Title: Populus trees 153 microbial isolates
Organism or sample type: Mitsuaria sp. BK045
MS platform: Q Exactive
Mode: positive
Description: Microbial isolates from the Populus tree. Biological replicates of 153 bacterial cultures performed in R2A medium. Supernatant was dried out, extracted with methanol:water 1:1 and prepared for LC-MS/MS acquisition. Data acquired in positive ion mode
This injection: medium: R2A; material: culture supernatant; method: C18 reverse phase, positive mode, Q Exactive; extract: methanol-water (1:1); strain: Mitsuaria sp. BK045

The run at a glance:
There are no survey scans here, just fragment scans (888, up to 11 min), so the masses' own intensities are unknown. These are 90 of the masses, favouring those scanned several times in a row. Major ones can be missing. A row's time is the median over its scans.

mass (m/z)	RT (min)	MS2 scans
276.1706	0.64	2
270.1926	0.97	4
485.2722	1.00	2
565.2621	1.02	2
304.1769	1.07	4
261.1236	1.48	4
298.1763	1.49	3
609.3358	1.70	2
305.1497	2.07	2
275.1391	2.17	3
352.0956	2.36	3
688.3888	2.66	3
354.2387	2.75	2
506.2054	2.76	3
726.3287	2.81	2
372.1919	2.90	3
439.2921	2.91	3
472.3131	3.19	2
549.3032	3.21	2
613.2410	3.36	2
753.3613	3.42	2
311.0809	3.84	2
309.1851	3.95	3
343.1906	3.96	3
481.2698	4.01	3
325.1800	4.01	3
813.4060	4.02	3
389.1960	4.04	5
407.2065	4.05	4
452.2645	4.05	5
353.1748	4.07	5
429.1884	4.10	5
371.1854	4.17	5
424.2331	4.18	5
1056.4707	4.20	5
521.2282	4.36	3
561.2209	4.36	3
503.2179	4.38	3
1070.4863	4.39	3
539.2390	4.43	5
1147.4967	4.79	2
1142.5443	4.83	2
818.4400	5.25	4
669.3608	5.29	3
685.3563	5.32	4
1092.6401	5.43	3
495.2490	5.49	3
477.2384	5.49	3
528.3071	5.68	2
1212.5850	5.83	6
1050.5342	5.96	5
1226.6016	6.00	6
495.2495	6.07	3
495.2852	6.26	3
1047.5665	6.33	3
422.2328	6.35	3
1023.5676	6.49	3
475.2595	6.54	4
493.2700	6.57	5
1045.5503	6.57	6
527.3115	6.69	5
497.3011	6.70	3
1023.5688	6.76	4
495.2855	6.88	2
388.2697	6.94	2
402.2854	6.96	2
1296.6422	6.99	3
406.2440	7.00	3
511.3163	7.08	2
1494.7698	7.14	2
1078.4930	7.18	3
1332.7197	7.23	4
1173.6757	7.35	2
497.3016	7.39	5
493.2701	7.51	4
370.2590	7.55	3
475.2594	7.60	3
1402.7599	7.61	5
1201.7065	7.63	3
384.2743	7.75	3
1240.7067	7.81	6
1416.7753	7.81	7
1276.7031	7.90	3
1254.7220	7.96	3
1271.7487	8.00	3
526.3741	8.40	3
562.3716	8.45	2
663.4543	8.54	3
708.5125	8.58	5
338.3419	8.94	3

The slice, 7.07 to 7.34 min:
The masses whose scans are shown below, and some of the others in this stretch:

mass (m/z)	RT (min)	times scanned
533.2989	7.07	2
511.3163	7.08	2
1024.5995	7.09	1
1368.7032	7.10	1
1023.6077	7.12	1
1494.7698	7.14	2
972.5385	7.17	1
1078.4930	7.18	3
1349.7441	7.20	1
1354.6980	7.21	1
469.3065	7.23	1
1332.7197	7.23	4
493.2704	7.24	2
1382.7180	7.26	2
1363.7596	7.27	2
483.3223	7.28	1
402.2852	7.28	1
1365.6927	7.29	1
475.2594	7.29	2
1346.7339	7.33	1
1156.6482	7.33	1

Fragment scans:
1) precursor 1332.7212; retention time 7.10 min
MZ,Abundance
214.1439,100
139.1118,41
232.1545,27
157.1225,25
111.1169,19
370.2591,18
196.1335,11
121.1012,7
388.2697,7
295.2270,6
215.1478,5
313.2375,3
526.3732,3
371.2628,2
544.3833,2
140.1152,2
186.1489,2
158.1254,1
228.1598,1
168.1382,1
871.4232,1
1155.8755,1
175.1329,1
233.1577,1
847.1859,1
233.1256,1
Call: Fragments with one fitting formula: 157.1225 C9H17O2+, 139.1118 C9H15O+, 121.1012 C9H13+, 111.1169 C8H15+.

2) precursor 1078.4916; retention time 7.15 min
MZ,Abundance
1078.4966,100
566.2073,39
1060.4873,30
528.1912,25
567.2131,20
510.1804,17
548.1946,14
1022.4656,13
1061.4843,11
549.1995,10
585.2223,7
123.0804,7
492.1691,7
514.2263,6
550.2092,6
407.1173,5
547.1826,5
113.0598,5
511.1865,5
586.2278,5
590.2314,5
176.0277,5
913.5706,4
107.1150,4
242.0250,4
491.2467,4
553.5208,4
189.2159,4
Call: Fragments with one fitting formula: 123.0804 C8H11O+, 113.0598 C6H9O2+.

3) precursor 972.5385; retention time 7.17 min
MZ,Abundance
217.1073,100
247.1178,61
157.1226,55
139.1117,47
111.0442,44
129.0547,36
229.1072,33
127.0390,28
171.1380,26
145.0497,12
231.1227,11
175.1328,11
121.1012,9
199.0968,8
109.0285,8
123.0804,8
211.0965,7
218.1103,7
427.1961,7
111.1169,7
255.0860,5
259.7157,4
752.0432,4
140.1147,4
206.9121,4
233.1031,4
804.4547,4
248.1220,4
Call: Fragments with one fitting formula: 171.1380 C10H19O2+, 157.1226 C9H17O2+, 145.0497 C6H9O4+, 139.1117 C9H15O+, 129.0547 C6H9O3+, 127.0390 C6H7O3+, 123.0804 C8H11O+, 121.1012 C9H13+, 111.1169 C8H15+, 111.0442 C6H7O2+, 109.0285 C6H5O2+.

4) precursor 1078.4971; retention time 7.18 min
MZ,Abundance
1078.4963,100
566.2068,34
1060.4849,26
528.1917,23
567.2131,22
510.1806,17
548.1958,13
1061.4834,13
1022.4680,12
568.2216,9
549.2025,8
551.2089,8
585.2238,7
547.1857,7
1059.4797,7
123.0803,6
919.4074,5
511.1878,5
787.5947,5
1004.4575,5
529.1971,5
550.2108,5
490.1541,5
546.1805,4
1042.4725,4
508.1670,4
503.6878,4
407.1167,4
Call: Neutral losses: H2O to 1060.4849. Fragments with one fitting formula: 123.0803 C8H11O+.

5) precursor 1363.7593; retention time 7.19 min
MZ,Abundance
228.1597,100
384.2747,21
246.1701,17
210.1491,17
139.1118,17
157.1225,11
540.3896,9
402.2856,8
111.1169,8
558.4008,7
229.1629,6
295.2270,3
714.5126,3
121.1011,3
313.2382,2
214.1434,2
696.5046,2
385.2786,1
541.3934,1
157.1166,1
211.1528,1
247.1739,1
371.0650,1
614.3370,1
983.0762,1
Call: Fragments with one fitting formula: 157.1225 C9H17O2+, 139.1118 C9H15O+, 111.1169 C8H15+.

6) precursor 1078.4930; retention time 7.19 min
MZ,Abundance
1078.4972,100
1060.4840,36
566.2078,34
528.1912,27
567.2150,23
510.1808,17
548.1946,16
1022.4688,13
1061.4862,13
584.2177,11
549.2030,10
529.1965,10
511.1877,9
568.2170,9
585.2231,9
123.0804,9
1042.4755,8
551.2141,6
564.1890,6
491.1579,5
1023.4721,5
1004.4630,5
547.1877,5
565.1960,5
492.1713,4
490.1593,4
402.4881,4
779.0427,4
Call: Neutral losses: H2O to 1060.4840, 2 H2O to 1042.4755. Fragments with one fitting formula: 123.0804 C8H11O+.

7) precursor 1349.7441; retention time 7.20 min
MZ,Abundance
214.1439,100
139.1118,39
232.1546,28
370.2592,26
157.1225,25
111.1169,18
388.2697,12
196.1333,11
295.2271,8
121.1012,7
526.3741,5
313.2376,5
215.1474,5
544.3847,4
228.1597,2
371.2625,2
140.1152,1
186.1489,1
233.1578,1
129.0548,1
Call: Fragments with one fitting formula: 157.1225 C9H17O2+, 139.1118 C9H15O+, 121.1012 C9H13+, 111.1169 C8H15+.

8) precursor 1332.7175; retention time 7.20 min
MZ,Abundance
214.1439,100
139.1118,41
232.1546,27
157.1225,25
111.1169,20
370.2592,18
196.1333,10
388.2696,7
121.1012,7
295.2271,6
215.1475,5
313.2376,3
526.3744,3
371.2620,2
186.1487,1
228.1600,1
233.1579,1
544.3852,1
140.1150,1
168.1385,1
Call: Fragments with one fitting formula: 157.1225 C9H17O2+, 139.1118 C9H15O+, 121.1012 C9H13+, 111.1169 C8H15+.

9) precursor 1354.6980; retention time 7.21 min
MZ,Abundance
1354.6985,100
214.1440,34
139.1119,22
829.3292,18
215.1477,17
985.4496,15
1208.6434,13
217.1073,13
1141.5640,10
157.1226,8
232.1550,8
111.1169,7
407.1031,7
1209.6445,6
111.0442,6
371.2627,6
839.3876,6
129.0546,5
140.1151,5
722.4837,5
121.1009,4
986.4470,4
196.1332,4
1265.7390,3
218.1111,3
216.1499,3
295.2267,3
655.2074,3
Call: Ion formula probably C64H108NO29+. Confidence 0.57.
Peaks:
  111.0442: C6H7O2+
  111.1169: C8H15+
  121.1009: C9H13+
  129.0546: C6H9O3+
  139.1119: C9H15O+
  157.1226: C9H17O2+
  196.1332: C11H18NO2+
  214.1440: C11H20NO3+
  217.1073: C10H17O5+
  232.1550: C11H22NO4+
  295.2267: C18H31O3+
  407.1031: C12H23O15+
  985.4496: C44H73O24+
  1141.5640: C53H89O26+
  1208.6434: C58H98NO25+
  1354.6985: C64H108NO29+ precursor

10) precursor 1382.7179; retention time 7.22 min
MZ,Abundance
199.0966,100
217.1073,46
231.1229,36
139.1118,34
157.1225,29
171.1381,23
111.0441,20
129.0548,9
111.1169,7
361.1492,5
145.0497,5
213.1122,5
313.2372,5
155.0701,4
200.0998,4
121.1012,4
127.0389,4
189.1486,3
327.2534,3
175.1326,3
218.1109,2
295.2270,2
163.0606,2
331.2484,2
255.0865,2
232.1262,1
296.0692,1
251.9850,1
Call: Fragments with one fitting formula: 171.1381 C10H19O2+, 157.1225 C9H17O2+, 139.1118 C9H15O+, 129.0548 C6H9O3+, 111.1169 C8H15+, 111.0441 C6H7O2+.

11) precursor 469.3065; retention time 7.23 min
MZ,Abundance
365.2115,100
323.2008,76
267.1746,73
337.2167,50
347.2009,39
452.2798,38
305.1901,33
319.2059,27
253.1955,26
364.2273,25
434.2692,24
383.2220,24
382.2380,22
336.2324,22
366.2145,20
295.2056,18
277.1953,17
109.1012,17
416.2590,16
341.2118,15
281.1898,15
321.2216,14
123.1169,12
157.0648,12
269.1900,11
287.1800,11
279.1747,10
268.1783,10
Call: Formula only (level 4): ion C28H41N2O4+; adduct uncertain.
Peaks:
  109.1012: C8H13+
  123.1169: C9H15+
  157.0648: C11H9O+
  253.1955: C19H25+
  267.1746: C19H23O+
  269.1900: C19H25O+
  277.1953: C21H25+
  279.1747: C20H23O+
  281.1898: C20H25O+
  295.2056: C21H27O+
  305.1901: C22H25O+
  319.2059: C23H27O+
  321.2216: C23H29O+
  323.2008: C22H27O2+
  336.2324: C23H30NO+
  337.2167: C23H29O2+
  341.2118: C22H29O3+
  364.2273: C24H30NO2+
  365.2115: C24H29O3+
  382.2380: C24H32NO3+
  383.2220: C24H31O4+
  416.2590: C28H34NO2+
  434.2692: C28H36NO3+
  452.2798: C28H38NO4+

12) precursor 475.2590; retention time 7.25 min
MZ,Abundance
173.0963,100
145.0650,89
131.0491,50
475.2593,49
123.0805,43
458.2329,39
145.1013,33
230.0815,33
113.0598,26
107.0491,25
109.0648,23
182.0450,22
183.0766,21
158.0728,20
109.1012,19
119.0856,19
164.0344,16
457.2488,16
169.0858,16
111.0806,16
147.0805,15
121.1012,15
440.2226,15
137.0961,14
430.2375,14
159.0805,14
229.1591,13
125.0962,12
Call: Ion formula probably C29H35N2O4+. Confidence 0.75.
Peaks:
  107.0491: C7H7O+
  109.0648: C7H9O+
  109.1012: C8H13+
  111.0806: C7H11O+
  113.0598: C6H9O2+
  119.0856: C9H11+
  121.1012: C9H13+
  123.0805: C8H11O+
  125.0962: C8H13O+
  131.0491: C9H7O+
  137.0961: C9H13O+
  145.0650: C10H9O+
  145.1013: C11H13+
  147.0805: C10H11O+
  158.0728: C11H10O+•
  159.0805: C11H11O+
  164.0344: C8H6NO3+
  169.0858: C9H13O3+
  173.0963: C12H13O+
  182.0450: C8H8NO4+
  183.0766: C8H11N2O3+
  229.1591: C16H21O+
  230.0815: C13H12NO3+
  430.2375: C28H32NO3+
  440.2226: C29H30NO3+
  457.2488: C29H33N2O3+
  458.2329: C29H32NO4+
  475.2593: C29H35N2O4+ precursor

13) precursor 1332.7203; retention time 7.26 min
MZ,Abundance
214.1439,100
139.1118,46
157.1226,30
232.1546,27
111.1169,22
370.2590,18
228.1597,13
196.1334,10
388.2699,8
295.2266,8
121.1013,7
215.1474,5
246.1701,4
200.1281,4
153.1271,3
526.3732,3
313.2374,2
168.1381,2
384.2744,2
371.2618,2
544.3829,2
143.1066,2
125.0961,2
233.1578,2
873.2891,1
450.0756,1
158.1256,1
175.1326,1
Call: Fragments with one fitting formula: 157.1226 C9H17O2+, 139.1118 C9H15O+, 121.1013 C9H13+, 111.1169 C8H15+.

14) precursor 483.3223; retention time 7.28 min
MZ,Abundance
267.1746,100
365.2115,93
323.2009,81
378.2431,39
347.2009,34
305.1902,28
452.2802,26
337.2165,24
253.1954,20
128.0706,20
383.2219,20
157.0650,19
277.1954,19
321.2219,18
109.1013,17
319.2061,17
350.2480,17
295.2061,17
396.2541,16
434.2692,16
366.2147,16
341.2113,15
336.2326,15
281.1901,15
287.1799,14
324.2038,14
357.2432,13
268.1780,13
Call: Formula only (level 4): ion C29H43N2O4+; adduct uncertain.
Peaks:
  109.1013: C8H13+
  128.0706: C6H10NO2+
  157.0650: C11H9O+
  253.1954: C19H25+
  267.1746: C19H23O+
  277.1954: C21H25+
  281.1901: C20H25O+
  295.2061: C21H27O+
  305.1902: C22H25O+
  319.2061: C23H27O+
  321.2219: C23H29O+
  323.2009: C22H27O2+
  336.2326: C23H30NO+
  337.2165: C23H29O2+
  341.2113: C22H29O3+
  350.2480: C24H32NO+
  357.2432: C23H33O3+
  365.2115: C24H29O3+
  378.2431: C25H32NO2+
  383.2219: C24H31O4+
  396.2541: C25H34NO3+
  434.2692: C28H36NO3+
  452.2802: C28H38NO4+

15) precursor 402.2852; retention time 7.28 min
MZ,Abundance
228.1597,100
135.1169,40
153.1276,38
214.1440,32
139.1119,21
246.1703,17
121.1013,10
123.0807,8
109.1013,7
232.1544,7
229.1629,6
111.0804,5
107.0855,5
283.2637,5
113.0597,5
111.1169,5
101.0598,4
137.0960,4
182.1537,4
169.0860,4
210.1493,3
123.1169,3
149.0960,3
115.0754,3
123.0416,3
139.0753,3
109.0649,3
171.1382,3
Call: Ion formula probably C21H40NO6+. Confidence 0.75.
Peaks:
  107.0855: C8H11+
  109.1013: C8H13+
  111.0804: C7H11O+
  111.1169: C8H15+
  113.0597: C6H9O2+
  121.1013: C9H13+
  123.0807: C8H11O+
  135.1169: C10H15+
  139.1119: C9H15O+
  153.1276: C10H17O+
  214.1440: C11H20NO3+
  228.1597: C12H22NO3+
  232.1544: C11H22NO4+
  246.1703: C12H24NO4+
  283.2637: C18H35O2+

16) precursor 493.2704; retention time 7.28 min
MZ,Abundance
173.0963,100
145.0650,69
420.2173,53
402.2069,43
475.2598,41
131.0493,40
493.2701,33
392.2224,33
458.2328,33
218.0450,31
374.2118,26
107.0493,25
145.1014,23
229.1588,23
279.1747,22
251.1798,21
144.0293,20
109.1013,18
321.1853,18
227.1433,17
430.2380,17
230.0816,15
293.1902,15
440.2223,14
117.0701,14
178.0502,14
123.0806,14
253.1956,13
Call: Likely formula C29H36N2O5 ([M+H]+, ion C29H37N2O5+). Confidence 0.94.
Peaks:
  107.0493: C7H7O+
  109.1013: C8H13+
  117.0701: C9H9+
  123.0806: C8H11O+
  131.0493: C9H7O+
  144.0293: C5H6NO4+
  145.0650: C10H9O+
  145.1014: C11H13+
  173.0963: C12H13O+
  178.0502: C9H8NO3+
  218.0450: C11H8NO4+
  227.1433: C16H19O+
  229.1588: C16H21O+
  230.0816: C13H12NO3+
  251.1798: C19H23+
  253.1956: C19H25+
  279.1747: C20H23O+
  293.1902: C21H25O+
  321.1853: C22H25O2+
  374.2118: C25H28NO2+
  392.2224: C25H30NO3+
  402.2069: C26H28NO3+
  420.2173: C26H30NO4+
  430.2380: C28H32NO3+
  440.2223: C29H30NO3+
  458.2328: C29H32NO4+
  475.2598: C29H35N2O4+
  493.2701: C29H37N2O5+ precursor

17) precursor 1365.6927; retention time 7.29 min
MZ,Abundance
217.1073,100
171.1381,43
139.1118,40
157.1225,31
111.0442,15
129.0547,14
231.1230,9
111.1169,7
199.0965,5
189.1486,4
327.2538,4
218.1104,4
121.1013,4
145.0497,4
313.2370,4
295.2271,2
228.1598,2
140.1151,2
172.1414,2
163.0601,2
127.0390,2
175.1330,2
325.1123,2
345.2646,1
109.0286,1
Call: Fragments with one fitting formula: 171.1381 C10H19O2+, 157.1225 C9H17O2+, 139.1118 C9H15O+, 129.0547 C6H9O3+, 111.1169 C8H15+, 111.0442 C6H7O2+.

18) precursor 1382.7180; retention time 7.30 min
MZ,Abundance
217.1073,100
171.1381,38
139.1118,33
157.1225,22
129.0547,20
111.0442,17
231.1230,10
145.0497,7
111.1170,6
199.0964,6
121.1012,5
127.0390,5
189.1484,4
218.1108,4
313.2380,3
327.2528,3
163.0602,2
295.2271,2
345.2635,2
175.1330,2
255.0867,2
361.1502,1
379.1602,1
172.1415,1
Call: Fragments with one fitting formula: 171.1381 C10H19O2+, 157.1225 C9H17O2+, 145.0497 C6H9O4+, 139.1118 C9H15O+, 129.0547 C6H9O3+, 111.1170 C8H15+, 111.0442 C6H7O2+.

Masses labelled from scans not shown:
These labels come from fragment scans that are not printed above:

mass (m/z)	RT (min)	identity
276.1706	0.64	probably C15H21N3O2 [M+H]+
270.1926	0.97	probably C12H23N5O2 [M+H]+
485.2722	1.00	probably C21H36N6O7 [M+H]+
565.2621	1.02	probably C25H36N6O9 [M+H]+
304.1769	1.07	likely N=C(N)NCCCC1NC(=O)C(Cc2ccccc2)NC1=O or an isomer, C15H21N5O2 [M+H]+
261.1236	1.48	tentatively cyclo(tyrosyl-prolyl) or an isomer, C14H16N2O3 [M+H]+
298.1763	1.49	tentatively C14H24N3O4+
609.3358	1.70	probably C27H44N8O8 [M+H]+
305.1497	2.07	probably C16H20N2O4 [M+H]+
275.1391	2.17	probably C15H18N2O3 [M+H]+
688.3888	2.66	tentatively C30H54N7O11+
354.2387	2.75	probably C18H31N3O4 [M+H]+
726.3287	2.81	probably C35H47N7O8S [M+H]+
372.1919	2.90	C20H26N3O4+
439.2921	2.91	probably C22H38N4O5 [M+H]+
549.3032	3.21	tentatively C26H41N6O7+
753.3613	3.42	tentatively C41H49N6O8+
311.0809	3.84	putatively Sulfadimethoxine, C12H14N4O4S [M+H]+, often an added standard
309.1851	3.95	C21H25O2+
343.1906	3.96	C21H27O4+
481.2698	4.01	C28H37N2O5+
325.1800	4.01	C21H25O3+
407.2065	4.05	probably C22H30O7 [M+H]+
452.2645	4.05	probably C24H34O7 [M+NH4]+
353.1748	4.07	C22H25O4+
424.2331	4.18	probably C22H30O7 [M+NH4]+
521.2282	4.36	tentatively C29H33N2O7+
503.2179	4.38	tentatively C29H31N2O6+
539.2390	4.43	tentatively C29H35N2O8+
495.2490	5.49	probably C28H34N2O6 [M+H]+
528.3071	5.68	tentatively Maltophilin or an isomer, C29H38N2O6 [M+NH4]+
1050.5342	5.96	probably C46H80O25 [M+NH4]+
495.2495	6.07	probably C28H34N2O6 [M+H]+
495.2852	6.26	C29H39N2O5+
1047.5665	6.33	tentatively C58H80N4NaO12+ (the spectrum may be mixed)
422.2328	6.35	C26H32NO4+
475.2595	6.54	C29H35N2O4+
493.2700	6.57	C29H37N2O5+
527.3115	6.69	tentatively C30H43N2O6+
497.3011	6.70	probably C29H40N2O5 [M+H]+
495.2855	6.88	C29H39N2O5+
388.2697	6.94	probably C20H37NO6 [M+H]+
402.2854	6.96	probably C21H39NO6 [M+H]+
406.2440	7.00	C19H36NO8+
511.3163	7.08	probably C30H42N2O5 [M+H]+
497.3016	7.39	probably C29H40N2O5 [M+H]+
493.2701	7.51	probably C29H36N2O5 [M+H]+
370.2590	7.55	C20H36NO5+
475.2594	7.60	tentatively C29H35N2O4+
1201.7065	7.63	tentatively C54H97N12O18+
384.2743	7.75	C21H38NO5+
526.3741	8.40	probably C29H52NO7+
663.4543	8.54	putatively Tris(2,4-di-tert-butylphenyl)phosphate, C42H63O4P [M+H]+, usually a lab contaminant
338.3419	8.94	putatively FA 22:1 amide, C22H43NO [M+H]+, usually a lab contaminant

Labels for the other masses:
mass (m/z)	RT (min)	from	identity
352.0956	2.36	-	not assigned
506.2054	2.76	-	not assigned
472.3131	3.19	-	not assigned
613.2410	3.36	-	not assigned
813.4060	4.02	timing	probably [2M+H]+ of the molecule that gives 407.2065 (C22H30O7)
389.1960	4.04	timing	probably [M+H-H2O]+ of the molecule that gives 407.2065 (C22H30O7)
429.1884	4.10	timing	probably [M+Na]+ of the molecule that gives 407.2065 (C22H30O7)
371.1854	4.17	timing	probably [M+H-2H2O]+ of the molecule that gives 424.2331 (C22H30O7)
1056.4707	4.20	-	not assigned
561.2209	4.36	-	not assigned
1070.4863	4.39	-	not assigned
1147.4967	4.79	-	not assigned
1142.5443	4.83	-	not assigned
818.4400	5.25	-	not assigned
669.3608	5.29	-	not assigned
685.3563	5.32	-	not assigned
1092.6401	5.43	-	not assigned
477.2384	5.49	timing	probably [M+H-H2O]+ of the molecule that gives 495.2490 (C28H34N2O6)
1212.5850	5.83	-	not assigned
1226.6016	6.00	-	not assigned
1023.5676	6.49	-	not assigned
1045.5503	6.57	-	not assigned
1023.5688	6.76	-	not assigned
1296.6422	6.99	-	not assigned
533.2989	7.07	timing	probably [M+Na]+ of the molecule that gives 511.3163 (C30H42N2O5)
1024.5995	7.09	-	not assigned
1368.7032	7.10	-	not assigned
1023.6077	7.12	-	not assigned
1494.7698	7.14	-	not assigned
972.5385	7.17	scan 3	not assigned
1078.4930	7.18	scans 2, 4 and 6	not assigned
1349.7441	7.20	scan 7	not assigned
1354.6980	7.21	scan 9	tentatively C64H108NO29+
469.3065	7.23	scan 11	C28H41N2O4+
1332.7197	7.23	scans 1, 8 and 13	not assigned
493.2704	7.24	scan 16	probably C29H36N2O5 [M+H]+
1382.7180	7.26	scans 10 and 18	not assigned
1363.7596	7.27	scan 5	not assigned
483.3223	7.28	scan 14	C29H43N2O4+
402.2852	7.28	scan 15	tentatively C21H40NO6+
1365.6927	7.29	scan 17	not assigned
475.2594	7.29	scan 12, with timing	probably [M+H-H2O]+ of the molecule that gives 493.2704 (C29H36N2O5)
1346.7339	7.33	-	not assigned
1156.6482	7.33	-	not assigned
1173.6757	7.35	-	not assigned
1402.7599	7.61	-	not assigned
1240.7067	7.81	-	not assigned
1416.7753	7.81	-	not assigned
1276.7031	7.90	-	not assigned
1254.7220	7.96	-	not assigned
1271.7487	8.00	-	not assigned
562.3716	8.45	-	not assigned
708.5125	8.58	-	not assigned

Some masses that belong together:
- At 4.05 min, 4 masses probably come from one molecule, C22H30O7: 407.2065 [M+H]+, 429.1884 [M+Na]+, 389.1960 [M+H-H2O]+ and 813.4060 [2M+H]+.
- At 4.18 min, 2 masses probably come from one molecule, C22H30O7: 424.2331 [M+NH4]+ and 371.1854 [M+H-2H2O]+.
- At 5.49 min, 2 masses probably come from one molecule, C28H34N2O6: 495.2490 [M+H]+ and 477.2384 [M+H-H2O]+.
- At 7.08 min, 2 masses probably come from one molecule, C30H42N2O5: 511.3163 [M+H]+ and 533.2989 [M+Na]+.
- At 7.24 min, 2 masses probably come from one molecule, C29H36N2O5: 493.2704 [M+H]+ and 475.2594 [M+H-H2O]+.